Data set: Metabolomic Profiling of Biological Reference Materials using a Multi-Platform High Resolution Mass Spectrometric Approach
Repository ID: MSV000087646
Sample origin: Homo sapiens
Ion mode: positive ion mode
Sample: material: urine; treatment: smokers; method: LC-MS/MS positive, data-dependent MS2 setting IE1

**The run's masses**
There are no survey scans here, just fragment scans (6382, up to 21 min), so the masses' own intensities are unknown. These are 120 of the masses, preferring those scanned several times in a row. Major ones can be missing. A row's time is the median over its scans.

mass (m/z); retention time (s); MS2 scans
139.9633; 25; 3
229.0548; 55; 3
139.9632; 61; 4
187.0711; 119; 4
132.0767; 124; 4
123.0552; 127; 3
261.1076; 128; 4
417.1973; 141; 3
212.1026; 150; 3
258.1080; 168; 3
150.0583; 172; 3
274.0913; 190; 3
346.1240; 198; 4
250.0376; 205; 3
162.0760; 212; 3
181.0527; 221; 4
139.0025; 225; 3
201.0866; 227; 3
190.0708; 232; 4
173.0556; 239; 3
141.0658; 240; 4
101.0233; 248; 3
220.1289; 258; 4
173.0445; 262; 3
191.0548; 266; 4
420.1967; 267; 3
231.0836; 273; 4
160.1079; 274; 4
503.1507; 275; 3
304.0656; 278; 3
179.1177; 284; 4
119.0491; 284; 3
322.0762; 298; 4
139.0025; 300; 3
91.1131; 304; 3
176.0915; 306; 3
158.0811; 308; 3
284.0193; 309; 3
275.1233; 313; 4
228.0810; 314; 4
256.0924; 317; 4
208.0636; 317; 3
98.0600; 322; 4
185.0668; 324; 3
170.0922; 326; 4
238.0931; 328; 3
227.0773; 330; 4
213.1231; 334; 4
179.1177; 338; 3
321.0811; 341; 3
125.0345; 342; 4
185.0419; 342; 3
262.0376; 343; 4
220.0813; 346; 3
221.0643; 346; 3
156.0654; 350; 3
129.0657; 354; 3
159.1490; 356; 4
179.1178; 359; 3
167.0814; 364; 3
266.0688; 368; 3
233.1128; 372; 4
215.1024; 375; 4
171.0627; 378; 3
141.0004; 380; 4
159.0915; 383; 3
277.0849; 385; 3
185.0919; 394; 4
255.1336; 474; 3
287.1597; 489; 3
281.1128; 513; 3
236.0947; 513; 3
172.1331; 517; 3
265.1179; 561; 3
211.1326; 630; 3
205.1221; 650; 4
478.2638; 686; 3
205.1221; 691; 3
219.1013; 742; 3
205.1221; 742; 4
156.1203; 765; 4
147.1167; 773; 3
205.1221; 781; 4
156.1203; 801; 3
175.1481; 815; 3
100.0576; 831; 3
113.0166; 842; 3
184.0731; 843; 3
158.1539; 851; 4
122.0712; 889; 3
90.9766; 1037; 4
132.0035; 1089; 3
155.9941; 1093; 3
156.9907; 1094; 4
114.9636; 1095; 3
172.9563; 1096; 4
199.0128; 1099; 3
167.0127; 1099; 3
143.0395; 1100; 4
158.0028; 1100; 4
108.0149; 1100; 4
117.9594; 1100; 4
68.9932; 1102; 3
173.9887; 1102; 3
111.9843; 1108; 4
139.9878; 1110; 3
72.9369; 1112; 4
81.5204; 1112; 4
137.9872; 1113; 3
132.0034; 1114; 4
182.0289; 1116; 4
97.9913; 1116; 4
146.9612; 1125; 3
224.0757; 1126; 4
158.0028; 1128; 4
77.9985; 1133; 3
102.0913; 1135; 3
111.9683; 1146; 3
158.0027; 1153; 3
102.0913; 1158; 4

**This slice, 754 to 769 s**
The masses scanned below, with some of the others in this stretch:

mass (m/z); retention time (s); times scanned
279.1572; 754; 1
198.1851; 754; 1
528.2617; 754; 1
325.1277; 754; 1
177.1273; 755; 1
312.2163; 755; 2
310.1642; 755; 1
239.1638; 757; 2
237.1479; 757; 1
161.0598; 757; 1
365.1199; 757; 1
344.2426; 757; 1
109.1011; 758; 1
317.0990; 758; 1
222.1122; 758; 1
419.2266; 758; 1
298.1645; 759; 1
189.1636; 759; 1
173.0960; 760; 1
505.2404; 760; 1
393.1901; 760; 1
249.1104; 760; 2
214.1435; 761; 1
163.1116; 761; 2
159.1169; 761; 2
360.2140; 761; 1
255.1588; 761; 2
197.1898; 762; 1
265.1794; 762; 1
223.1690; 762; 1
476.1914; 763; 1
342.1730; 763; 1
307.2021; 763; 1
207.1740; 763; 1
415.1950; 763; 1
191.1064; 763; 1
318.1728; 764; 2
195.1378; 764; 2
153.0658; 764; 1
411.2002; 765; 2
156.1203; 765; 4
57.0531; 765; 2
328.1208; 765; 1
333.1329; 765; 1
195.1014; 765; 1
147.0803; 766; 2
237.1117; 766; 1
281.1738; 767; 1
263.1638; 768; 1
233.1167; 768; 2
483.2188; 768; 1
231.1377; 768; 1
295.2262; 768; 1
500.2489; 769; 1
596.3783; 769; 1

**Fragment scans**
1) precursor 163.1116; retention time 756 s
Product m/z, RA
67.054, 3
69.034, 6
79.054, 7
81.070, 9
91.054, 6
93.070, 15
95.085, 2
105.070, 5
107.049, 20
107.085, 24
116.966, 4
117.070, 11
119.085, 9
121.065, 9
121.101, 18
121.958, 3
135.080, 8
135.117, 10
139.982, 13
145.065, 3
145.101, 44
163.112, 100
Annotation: The ion is C11H15O+.
Peak formulas, by exact mass:
- m/z 163.112 C11H15O+ (precursor)
- m/z 145.101 C11H13+ (loss of H2O)
- m/z 135.117 C10H15+ (loss of CO)
- m/z 135.080 C9H11O+ (loss of C2H4)
- m/z 121.101 C9H13+ (loss of C2H2O)
- m/z 121.065 C8H9O+ (loss of C3H6)
- m/z 119.085 C9H11+ (loss of C2H4O)
- m/z 117.070 C9H9+ (loss of C2H6O)
- m/z 107.085 C8H11+ (loss of C3H4O)
- m/z 107.049 C7H7O+ (loss of C4H8)
- m/z 105.070 C8H9+ (loss of C3H6O)
- m/z 95.085 C7H11+ (loss of C4H4O)
- m/z 93.070 C7H9+ (loss of C4H6O)
- m/z 91.054 C7H7+ (loss of C4H8O)
- m/z 81.070 C6H9+ (loss of C5H6O)
- m/z 79.054 C6H7+ (loss of C5H8O)
- m/z 69.034 C4H5O+ (loss of C7H10)
- m/z 67.054 C5H7+ (loss of C6H8O)

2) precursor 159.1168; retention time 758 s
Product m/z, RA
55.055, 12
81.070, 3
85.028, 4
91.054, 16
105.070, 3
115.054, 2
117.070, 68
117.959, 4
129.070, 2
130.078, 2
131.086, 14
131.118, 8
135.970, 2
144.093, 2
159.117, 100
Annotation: The ion is C12H15+.
Peak formulas, by exact mass:
- m/z 159.117 C12H15+ (precursor)
- m/z 131.086 C10H11+ (loss of C2H4)
- m/z 117.070 C9H9+ (loss of C3H6)
- m/z 105.070 C8H9+ (loss of C4H6)
- m/z 91.054 C7H7+ (loss of C5H8)
- m/z 55.055 C4H7+

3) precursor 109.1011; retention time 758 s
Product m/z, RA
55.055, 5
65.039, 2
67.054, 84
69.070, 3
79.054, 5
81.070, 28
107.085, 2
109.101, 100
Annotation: The ion is C8H13+.
Peak formulas, by exact mass:
- m/z 109.101 C8H13+ (precursor)
- m/z 81.070 C6H9+ (loss of C2H4)
- m/z 79.054 C6H7+ (loss of C2H6)
- m/z 67.054 C5H7+ (loss of C3H6)
- m/z 55.055 C4H7+ (loss of C4H6)

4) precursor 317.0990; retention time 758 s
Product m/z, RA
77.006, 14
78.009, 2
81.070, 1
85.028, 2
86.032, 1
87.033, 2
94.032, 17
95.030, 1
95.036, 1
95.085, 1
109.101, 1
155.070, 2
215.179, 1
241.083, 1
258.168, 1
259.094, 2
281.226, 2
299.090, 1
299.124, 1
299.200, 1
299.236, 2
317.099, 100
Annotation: Tentative composition C15H18NaO6+. This ion alone may not settle the call.

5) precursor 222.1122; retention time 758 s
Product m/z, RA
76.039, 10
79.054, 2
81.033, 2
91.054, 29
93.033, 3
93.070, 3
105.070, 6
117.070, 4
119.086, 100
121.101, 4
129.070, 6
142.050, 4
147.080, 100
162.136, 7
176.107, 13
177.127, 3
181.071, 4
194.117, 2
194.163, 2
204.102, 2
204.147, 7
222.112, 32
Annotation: The ion is C12H16NO3+. Likely class: Carboxylic acids and derivatives.
Peak formulas, by exact mass:
- m/z 222.112 C12H16NO3+ (precursor)
- m/z 176.107 C11H14NO+ (loss of CH2O2)
- m/z 147.080 C10H11O+ (loss of C2H5NO2)
- m/z 142.050 C6H8NO3+ (loss of C6H8)
- m/z 129.070 C10H9+ (loss of C2H7NO3)
- m/z 119.086 C9H11+
- m/z 105.070 C8H9+
- m/z 91.054 C7H7+
- m/z 76.039 C2H6NO2+

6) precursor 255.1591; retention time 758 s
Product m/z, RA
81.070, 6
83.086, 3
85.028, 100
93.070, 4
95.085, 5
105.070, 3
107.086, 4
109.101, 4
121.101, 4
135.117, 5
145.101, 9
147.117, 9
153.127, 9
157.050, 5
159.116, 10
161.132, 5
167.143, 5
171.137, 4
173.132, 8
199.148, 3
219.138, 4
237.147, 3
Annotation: Tentative composition C14H23O4+.
Peak formulas, by exact mass:
- m/z 219.138 C14H19O2+ (loss of 2 H2O)
- m/z 173.132 C13H17+
- m/z 167.143 C11H19O+ (loss of C3H4O3)
- m/z 161.132 C12H17+ (loss of C2H6O4)
- m/z 159.116 C12H15+
- m/z 157.050 C7H9O4+ (loss of C7H14)
- m/z 153.127 C10H17O+
- m/z 147.117 C11H15+
- m/z 145.101 C11H13+
- m/z 135.117 C10H15+
- m/z 121.101 C9H13+
- m/z 109.101 C8H13+
- m/z 95.085 C7H11+
- m/z 85.028 C4H5O2+
- m/z 81.070 C6H9+

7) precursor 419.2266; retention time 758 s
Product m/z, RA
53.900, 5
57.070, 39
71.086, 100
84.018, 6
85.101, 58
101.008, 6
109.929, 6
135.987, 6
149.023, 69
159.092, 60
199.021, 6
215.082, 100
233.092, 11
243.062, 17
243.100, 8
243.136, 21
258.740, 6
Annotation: Low-mass fragments fit 159.092 C10H11N2+, 85.101 C6H13+, 71.086 C5H11+, 57.070 C4H9+. Often a marker: 159.092 (tryptophan immonium); isomers are possible.

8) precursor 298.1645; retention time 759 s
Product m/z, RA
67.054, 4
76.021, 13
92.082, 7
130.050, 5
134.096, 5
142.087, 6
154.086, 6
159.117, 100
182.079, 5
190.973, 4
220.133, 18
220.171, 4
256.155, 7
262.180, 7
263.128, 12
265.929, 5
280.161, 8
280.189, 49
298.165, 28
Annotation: Tentative composition C15H24NO5+.
Candidates, with the chance of each:
- CC(=O)N1CCCCC1C12CCC(O)C(O)C1CC(=O)O2 as [M+H]+ 0.11
- COC(=O)C12C3CCC(O)C1CC=C(C)C2CC(=O)O3 as [M+NH4]+ 0.07
- something else 0.82
Peak formulas, by exact mass:
- m/z 298.165 C15H24NO5+ (precursor)
- m/z 263.128 C15H19O4+ (loss of H2O + NH3)
- m/z 256.155 C13H22NO4+ (loss of C2H2O)
- m/z 220.133 C13H18NO2+ (loss of C2H6O3)
- m/z 159.117 C12H15+
- m/z 154.086 C8H12NO2+
- m/z 142.087 C7H12NO2+
- m/z 134.096 C9H12N+
- m/z 130.050 C5H8NO3+
- m/z 67.054 C5H7+

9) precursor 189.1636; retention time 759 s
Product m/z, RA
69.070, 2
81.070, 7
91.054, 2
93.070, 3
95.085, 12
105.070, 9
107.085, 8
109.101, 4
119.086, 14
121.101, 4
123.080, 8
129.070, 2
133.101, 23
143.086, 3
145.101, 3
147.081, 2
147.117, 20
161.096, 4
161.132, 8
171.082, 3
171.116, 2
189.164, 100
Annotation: The ion is C14H21+.
Peak formulas, by exact mass:
- m/z 189.164 C14H21+ (precursor)
- m/z 161.132 C12H17+ (loss of C2H4)
- m/z 147.117 C11H15+ (loss of C3H6)
- m/z 145.101 C11H13+ (loss of C3H8)
- m/z 133.101 C10H13+ (loss of C4H8)
- m/z 121.101 C9H13+ (loss of C5H8)
- m/z 119.086 C9H11+ (loss of C5H10)
- m/z 109.101 C8H13+ (loss of C6H8)
- m/z 107.085 C8H11+ (loss of C6H10)
- m/z 105.070 C8H9+ (loss of C6H12)
- m/z 95.085 C7H11+ (loss of C7H10)
- m/z 93.070 C7H9+ (loss of C7H12)
- m/z 91.054 C7H7+ (loss of C7H14)
- m/z 81.070 C6H9+
- m/z 69.070 C5H9+

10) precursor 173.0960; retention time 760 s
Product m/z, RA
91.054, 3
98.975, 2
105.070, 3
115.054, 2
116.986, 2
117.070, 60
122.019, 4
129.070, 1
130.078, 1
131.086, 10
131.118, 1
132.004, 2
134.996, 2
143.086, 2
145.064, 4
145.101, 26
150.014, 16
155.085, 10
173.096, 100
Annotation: The ion is C12H13O+.
Peak formulas, by exact mass:
- m/z 173.096 C12H13O+ (precursor)
- m/z 155.085 C12H11+ (loss of H2O)
- m/z 145.101 C11H13+ (loss of CO)
- m/z 145.064 C10H9O+ (loss of C2H4)
- m/z 143.086 C11H11+ (loss of CH2O)
- m/z 131.086 C10H11+ (loss of C2H2O)
- m/z 117.070 C9H9+ (loss of C3H4O)
- m/z 105.070 C8H9+ (loss of C4H4O)
- m/z 91.054 C7H7+ (loss of C5H6O)

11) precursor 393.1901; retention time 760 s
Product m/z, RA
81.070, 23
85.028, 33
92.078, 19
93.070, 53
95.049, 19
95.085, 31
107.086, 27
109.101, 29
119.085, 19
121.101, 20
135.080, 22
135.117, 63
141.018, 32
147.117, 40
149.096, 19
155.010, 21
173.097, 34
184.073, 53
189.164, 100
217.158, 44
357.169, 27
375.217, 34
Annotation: Formula candidates: C21H29O7+, score 0.84. The first would be C21H28O7 as [M+H]+. Under C21H29O7+: peaks explained: 357.169 C21H25O5+, 217.158 C15H21O+, 189.164 C14H21+, 173.097 C12H13O+, 149.096 C10H13O+, 147.117 C11H15+, 141.018 C6H5O4+, 135.117 C10H15+, 135.080 C9H11O+, 121.101 C9H13+, 119.085 C9H11+, 109.101 C8H13+, 107.086 C8H11+, 95.085 C7H11+, 95.049 C6H7O+, 93.070 C7H9+, 85.028 C4H5O2+, 81.070 C6H9+. Losses from the precursor: 2 H2O to 357.169, C6H8O6 to 217.158.

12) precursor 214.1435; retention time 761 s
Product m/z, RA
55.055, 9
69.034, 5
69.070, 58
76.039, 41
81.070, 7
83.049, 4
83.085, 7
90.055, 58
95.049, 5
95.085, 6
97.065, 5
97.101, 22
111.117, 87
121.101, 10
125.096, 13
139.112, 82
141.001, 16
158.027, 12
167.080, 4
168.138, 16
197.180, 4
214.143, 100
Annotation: The ion is C11H20NO3+. Likely class: Carboxylic acids and derivatives.
Peak formulas, by exact mass:
- m/z 214.143 C11H20NO3+ (precursor)
- m/z 168.138 C10H18NO+ (loss of CH2O2)
- m/z 139.112 C9H15O+ (loss of C2H5NO2)
- m/z 125.096 C8H13O+ (loss of C3H7NO2)
- m/z 121.101 C9H13+ (loss of C2H7NO3)
- m/z 111.117 C8H15+
- m/z 97.101 C7H13+
- m/z 97.065 C6H9O+
- m/z 95.085 C7H11+
- m/z 95.049 C6H7O+
- m/z 90.055 C3H8NO2+
- m/z 83.085 C6H11+
- m/z 83.049 C5H7O+
- m/z 81.070 C6H9+
- m/z 76.039 C2H6NO2+
- m/z 69.070 C5H9+
- m/z 69.034 C4H5O+
- m/z 55.055 C4H7+

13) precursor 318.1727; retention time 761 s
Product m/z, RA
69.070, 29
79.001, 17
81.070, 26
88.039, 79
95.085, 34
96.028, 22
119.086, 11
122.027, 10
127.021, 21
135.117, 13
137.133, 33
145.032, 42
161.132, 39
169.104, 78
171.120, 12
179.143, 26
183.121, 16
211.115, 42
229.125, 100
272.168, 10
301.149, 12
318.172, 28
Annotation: Likely formula C15H27NO4S ([M+H]+, ion C15H28NO4S+). Likely class: Carboxylic acids and derivatives.
Candidates for C15H27NO4S [M+H]+, with the chance of each:
- CCCCCCC=CCC(CC(=O)O)SCC(N)C(=O)O (in silico) 0.05
- CCCCCCCC1CC(SCC(N)C(=O)O)CC(=O)O1 (in silico) 0.05
- something else 0.90
Peak formulas, by exact mass:
- m/z 318.172 C15H28NO4S+ (precursor)
- m/z 272.168 C14H26NO2S+ (loss of CH2O2)
- m/z 229.125 C12H21O2S+ (loss of C3H7NO2)
- m/z 211.115 C12H19OS+
- m/z 183.121 C11H19S+
- m/z 179.143 C12H19O+
- m/z 171.120 C10H19S+
- m/z 169.104 C10H17S+
- m/z 161.132 C12H17+
- m/z 145.032 C6H9O2S+
- m/z 137.133 C10H17+
- m/z 135.117 C10H15+
- m/z 127.021 C6H7OS+
- m/z 122.027 C3H8NO2S+
- m/z 119.086 C9H11+
- m/z 95.085 C7H11+
- m/z 88.039 C3H6NO2+
- m/z 81.070 C6H9+
- m/z 69.070 C5H9+

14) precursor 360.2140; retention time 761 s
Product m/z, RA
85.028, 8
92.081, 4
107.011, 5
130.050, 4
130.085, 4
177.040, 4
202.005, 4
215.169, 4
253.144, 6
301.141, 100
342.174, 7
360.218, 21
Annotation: Likely formula C19H31NO4 ([M+Na]+, ion C19H31NNaO4+). Likely class: Fatty Acyls.
Peak formulas, by exact mass:
- m/z 360.218 C19H31NNaO4+ (precursor)
- m/z 301.141 C16H22NaO4+ (loss of C3H9N)
- m/z 253.144 C14H21O4+
- m/z 130.085 C6H12NO2+
- m/z 107.011 C4H4NaO2+
- m/z 85.028 C4H5O2+

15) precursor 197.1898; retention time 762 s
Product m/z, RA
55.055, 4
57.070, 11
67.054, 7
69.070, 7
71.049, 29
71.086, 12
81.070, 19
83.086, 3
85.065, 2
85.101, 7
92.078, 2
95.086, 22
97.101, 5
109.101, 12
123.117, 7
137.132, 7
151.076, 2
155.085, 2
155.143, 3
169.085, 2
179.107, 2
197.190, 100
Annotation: The ion is C13H25O+.
Peak formulas, by exact mass:
- m/z 197.190 C13H25O+ (precursor)
- m/z 155.143 C10H19O+ (loss of C3H6)
- m/z 137.132 C10H17+ (loss of C3H8O)
- m/z 123.117 C9H15+ (loss of C4H10O)
- m/z 109.101 C8H13+ (loss of C5H12O)
- m/z 97.101 C7H13+
- m/z 95.086 C7H11+
- m/z 85.101 C6H13+
- m/z 85.065 C5H9O+
- m/z 83.086 C6H11+
- m/z 81.070 C6H9+
- m/z 71.086 C5H11+
- m/z 71.049 C4H7O+
- m/z 69.070 C5H9+
- m/z 67.054 C5H7+
- m/z 57.070 C4H9+
- m/z 55.055 C4H7+

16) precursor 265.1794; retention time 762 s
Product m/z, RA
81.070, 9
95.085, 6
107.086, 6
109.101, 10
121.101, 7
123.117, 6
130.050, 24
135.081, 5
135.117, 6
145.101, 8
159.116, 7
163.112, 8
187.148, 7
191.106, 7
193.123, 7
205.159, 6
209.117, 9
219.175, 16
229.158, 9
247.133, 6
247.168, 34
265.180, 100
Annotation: The ion is C16H25O3+.
Peak formulas, by exact mass:
- m/z 265.180 C16H25O3+ (precursor)
- m/z 247.168 C16H23O2+ (loss of H2O)
- m/z 229.158 C16H21O+ (loss of 2 H2O)
- m/z 219.175 C15H23O+ (loss of CH2O2)
- m/z 209.117 C12H17O3+ (loss of C4H8)
- m/z 205.159 C14H21O+ (loss of C2H4O2)
- m/z 193.123 C12H17O2+ (loss of C4H8O)
- m/z 191.106 C12H15O2+ (loss of C4H10O)
- m/z 187.148 C14H19+ (loss of C2H6O3)
- m/z 163.112 C11H15O+
- m/z 159.116 C12H15+
- m/z 145.101 C11H13+
- m/z 135.117 C10H15+
- m/z 135.081 C9H11O+
- m/z 123.117 C9H15+
- m/z 121.101 C9H13+
- m/z 109.101 C8H13+
- m/z 107.086 C8H11+
- m/z 95.085 C7H11+
- m/z 81.070 C6H9+

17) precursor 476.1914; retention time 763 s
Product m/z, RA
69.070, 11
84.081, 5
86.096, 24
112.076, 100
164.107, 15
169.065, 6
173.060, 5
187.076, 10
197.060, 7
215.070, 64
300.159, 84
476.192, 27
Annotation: Likely formula C24H29NO9 ([M+H]+, ion C24H30NO9+).
Peak formulas, by exact mass:
- m/z 476.192 C24H30NO9+ (precursor)
- m/z 300.159 C18H22NO3+
- m/z 215.070 C13H11O3+
- m/z 197.060 C13H9O2+
- m/z 187.076 C12H11O2+
- m/z 173.060 C11H9O2+
- m/z 169.065 C12H9O+
- m/z 164.107 C10H14NO+
- m/z 112.076 C6H10NO+
- m/z 86.096 C5H12N+
- m/z 84.081 C5H10N+
- m/z 69.070 C5H9+

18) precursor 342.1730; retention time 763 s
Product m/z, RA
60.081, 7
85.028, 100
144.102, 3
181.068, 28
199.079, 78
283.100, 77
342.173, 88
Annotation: C17H28NO4S+ fits the precursor's mass; [M+H]+ of C17H27NO4S. Structure not assigned.
Peak formulas, by exact mass:
- m/z 342.173 C17H28NO4S+ (precursor)
- m/z 283.100 C14H19O4S+ (loss of C3H9N)
- m/z 199.079 C10H15O2S+
- m/z 181.068 C10H13OS+
- m/z 85.028 C4H5O2+
- m/z 60.081 C3H10N+

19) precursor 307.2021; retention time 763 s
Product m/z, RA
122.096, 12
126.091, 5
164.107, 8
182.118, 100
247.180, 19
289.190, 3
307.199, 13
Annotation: Likely formula C17H26N2O3 ([M+H]+, ion C17H27N2O3+).
Peak formulas, by exact mass:
- m/z 307.199 C17H27N2O3+ (precursor)
- m/z 247.180 C15H23N2O+ (loss of C2H4O2)
- m/z 182.118 C10H16NO2+
- m/z 164.107 C10H14NO+
- m/z 126.091 C7H12NO+
- m/z 122.096 C8H12N+

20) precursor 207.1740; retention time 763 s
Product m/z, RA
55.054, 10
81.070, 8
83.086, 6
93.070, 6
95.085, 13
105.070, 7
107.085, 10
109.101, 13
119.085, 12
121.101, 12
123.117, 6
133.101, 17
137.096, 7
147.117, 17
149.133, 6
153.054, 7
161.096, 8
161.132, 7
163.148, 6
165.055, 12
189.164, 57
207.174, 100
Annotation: The ion is C14H23O+.
Peak formulas, by exact mass:
- m/z 207.174 C14H23O+ (precursor)
- m/z 189.164 C14H21+ (loss of H2O)
- m/z 163.148 C12H19+ (loss of C2H4O)
- m/z 161.132 C12H17+ (loss of C2H6O)
- m/z 149.133 C11H17+ (loss of C3H6O)
- m/z 147.117 C11H15+ (loss of C3H8O)
- m/z 137.096 C9H13O+ (loss of C5H10)
- m/z 133.101 C10H13+ (loss of C4H10O)
- m/z 123.117 C9H15+ (loss of C5H8O)
- m/z 121.101 C9H13+ (loss of C5H10O)
- m/z 119.085 C9H11+ (loss of C5H12O)
- m/z 109.101 C8H13+ (loss of C6H10O)
- m/z 107.085 C8H11+
- m/z 105.070 C8H9+
- m/z 95.085 C7H11+
- m/z 93.070 C7H9+
- m/z 83.086 C6H11+
- m/z 81.070 C6H9+
- m/z 55.054 C4H7+

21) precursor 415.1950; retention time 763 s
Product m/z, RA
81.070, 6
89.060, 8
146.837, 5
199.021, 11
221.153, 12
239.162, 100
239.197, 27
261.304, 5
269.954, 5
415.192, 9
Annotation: Low-mass fragments fit 89.060 C4H9O2+, 81.070 C6H9+.

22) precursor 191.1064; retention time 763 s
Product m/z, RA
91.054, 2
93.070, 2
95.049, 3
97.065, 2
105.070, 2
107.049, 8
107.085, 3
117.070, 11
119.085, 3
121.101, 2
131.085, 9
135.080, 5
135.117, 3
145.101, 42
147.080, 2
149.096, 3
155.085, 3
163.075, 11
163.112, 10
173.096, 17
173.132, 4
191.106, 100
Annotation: The ion is C12H15O2+.
Peak formulas, by exact mass:
- m/z 191.106 C12H15O2+ (precursor)
- m/z 173.096 C12H13O+ (loss of H2O)
- m/z 163.112 C11H15O+ (loss of CO)
- m/z 163.075 C10H11O2+ (loss of C2H4)
- m/z 155.085 C12H11+ (loss of 2 H2O)
- m/z 149.096 C10H13O+ (loss of C2H2O)
- m/z 147.080 C10H11O+ (loss of C2H4O)
- m/z 145.101 C11H13+ (loss of CH2O2)
- m/z 135.117 C10H15+ (loss of C2O2)
- m/z 135.080 C9H11O+ (loss of C3H4O)
- m/z 131.085 C10H11+ (loss of C2H4O2)
- m/z 121.101 C9H13+ (loss of C3H2O2)
- m/z 119.085 C9H11+ (loss of C3H4O2)
- m/z 117.070 C9H9+ (loss of C3H6O2)
- m/z 107.085 C8H11+ (loss of C4H4O2)
- m/z 107.049 C7H7O+ (loss of C5H8O)
- m/z 105.070 C8H9+ (loss of C4H6O2)
- m/z 97.065 C6H9O+ (loss of C6H6O)
- m/z 95.049 C6H7O+ (loss of C6H8O)
- m/z 93.070 C7H9+ (loss of C5H6O2)
- m/z 91.054 C7H7+

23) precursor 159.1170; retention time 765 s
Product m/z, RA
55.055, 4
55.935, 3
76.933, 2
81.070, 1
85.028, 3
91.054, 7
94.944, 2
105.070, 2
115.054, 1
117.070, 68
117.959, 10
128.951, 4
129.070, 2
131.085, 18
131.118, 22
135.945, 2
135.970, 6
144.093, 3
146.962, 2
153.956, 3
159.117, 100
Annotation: Tentative composition C12H15+.
Peak formulas, by exact mass:
- m/z 159.117 C12H15+ (precursor)
- m/z 131.085 C10H11+ (loss of C2H4)
- m/z 117.070 C9H9+ (loss of C3H6)
- m/z 91.054 C7H7+ (loss of C5H8)
- m/z 55.055 C4H7+

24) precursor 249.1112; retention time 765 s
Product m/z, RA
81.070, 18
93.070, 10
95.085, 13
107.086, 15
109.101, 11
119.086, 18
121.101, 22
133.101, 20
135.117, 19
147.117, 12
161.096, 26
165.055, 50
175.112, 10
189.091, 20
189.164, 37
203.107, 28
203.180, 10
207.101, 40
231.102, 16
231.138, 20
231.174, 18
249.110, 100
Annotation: Losses from the precursor: H2O to 231.102, C2H2O to 207.101, CH2O2 to 203.107, C2H4O2 to 189.091. Low-mass fragments fit 135.117 C10H15+, 133.101 C10H13+, 121.101 C9H13+, 119.086 C9H11+, 109.101 C8H13+, 107.086 C8H11+, 95.085 C7H11+, 93.070 C7H9+, 81.070 C6H9+.

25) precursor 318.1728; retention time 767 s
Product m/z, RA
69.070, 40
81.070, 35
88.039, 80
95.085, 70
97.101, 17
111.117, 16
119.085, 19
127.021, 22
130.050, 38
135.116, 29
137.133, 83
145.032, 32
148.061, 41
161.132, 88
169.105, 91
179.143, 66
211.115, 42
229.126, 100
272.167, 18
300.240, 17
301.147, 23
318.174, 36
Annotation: Likely formula C15H27NO4S ([M+H]+, ion C15H28NO4S+). Likely class: Carboxylic acids and derivatives.
Candidates for C15H27NO4S [M+H]+, with the chance of each:
- CCCCCC=CCCC(CC(=O)O)SCC(N)C(=O)O (in silico) 0.11
- something else 0.89
Peak formulas, by exact mass:
- m/z 318.174 C15H28NO4S+ (precursor)
- m/z 301.147 C15H25O4S+ (loss of NH3)
- m/z 272.167 C14H26NO2S+ (loss of CH2O2)
- m/z 229.126 C12H21O2S+ (loss of C3H7NO2)
- m/z 211.115 C12H19OS+
- m/z 179.143 C12H19O+
- m/z 169.105 C10H17S+
- m/z 161.132 C12H17+
- m/z 148.061 C5H10NO4+
- m/z 145.032 C6H9O2S+
- m/z 137.133 C10H17+
- m/z 135.116 C10H15+
- m/z 130.050 C5H8NO3+
- m/z 127.021 C6H7OS+
- m/z 119.085 C9H11+
- m/z 111.117 C8H15+
- m/z 97.101 C7H13+
- m/z 95.085 C7H11+
- m/z 88.039 C3H6NO2+
- m/z 81.070 C6H9+
- m/z 69.070 C5H9+

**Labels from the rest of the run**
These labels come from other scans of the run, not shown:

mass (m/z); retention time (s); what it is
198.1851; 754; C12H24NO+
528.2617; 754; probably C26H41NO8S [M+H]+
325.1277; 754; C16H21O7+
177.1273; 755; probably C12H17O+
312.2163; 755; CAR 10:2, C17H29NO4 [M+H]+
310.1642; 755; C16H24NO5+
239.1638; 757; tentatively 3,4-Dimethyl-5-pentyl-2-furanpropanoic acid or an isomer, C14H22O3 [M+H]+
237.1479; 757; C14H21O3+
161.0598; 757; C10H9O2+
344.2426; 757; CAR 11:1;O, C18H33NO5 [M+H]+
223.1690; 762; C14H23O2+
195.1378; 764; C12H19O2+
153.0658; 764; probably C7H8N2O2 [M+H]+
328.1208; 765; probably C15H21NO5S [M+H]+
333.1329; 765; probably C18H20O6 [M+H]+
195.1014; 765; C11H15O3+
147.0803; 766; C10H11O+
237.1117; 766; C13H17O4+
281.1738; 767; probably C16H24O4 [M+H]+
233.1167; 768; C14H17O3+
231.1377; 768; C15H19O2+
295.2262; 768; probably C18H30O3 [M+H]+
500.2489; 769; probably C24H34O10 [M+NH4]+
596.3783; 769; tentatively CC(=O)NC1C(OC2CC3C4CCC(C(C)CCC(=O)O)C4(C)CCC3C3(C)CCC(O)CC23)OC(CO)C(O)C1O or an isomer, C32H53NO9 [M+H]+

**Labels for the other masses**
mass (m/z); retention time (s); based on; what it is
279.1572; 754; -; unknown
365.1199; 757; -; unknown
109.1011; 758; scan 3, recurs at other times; C8H13+ (perhaps background, or a peak's tail)
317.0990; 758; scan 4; tentatively C15H18NaO6+
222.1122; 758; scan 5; C12H16NO3+
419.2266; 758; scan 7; unknown
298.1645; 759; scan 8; tentatively C15H24NO5+
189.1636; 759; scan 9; C14H21+
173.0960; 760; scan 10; C12H13O+
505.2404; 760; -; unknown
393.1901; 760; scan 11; unknown
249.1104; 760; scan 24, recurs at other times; unknown (perhaps background, or a peak's tail)
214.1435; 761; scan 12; C11H20NO3+
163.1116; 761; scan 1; C11H15O+
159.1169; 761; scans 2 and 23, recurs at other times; C12H15+ (perhaps background, or a peak's tail)
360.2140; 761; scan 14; probably C19H31NO4 [M+Na]+
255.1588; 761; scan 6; tentatively C14H23O4+
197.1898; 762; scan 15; C13H25O+
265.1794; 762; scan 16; C16H25O3+
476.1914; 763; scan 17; probably C24H29NO9 [M+H]+
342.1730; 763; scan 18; probably C17H27NO4S [M+H]+
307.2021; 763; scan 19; probably C17H26N2O3 [M+H]+
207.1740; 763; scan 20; C14H23O+
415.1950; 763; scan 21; unknown
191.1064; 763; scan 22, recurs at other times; C12H15O2+ (perhaps background, or a peak's tail)
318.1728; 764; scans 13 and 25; probably C15H27NO4S [M+H]+
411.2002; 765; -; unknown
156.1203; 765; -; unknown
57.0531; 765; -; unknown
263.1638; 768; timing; probably [M+H-H2O]+ of the molecule that gives 281.1738 (C16H24O4)
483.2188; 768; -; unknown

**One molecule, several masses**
- At 767 s, 2 masses probably come from one molecule, C16H24O4: 281.1738 [M+H]+ and 263.1638 [M+H-H2O]+.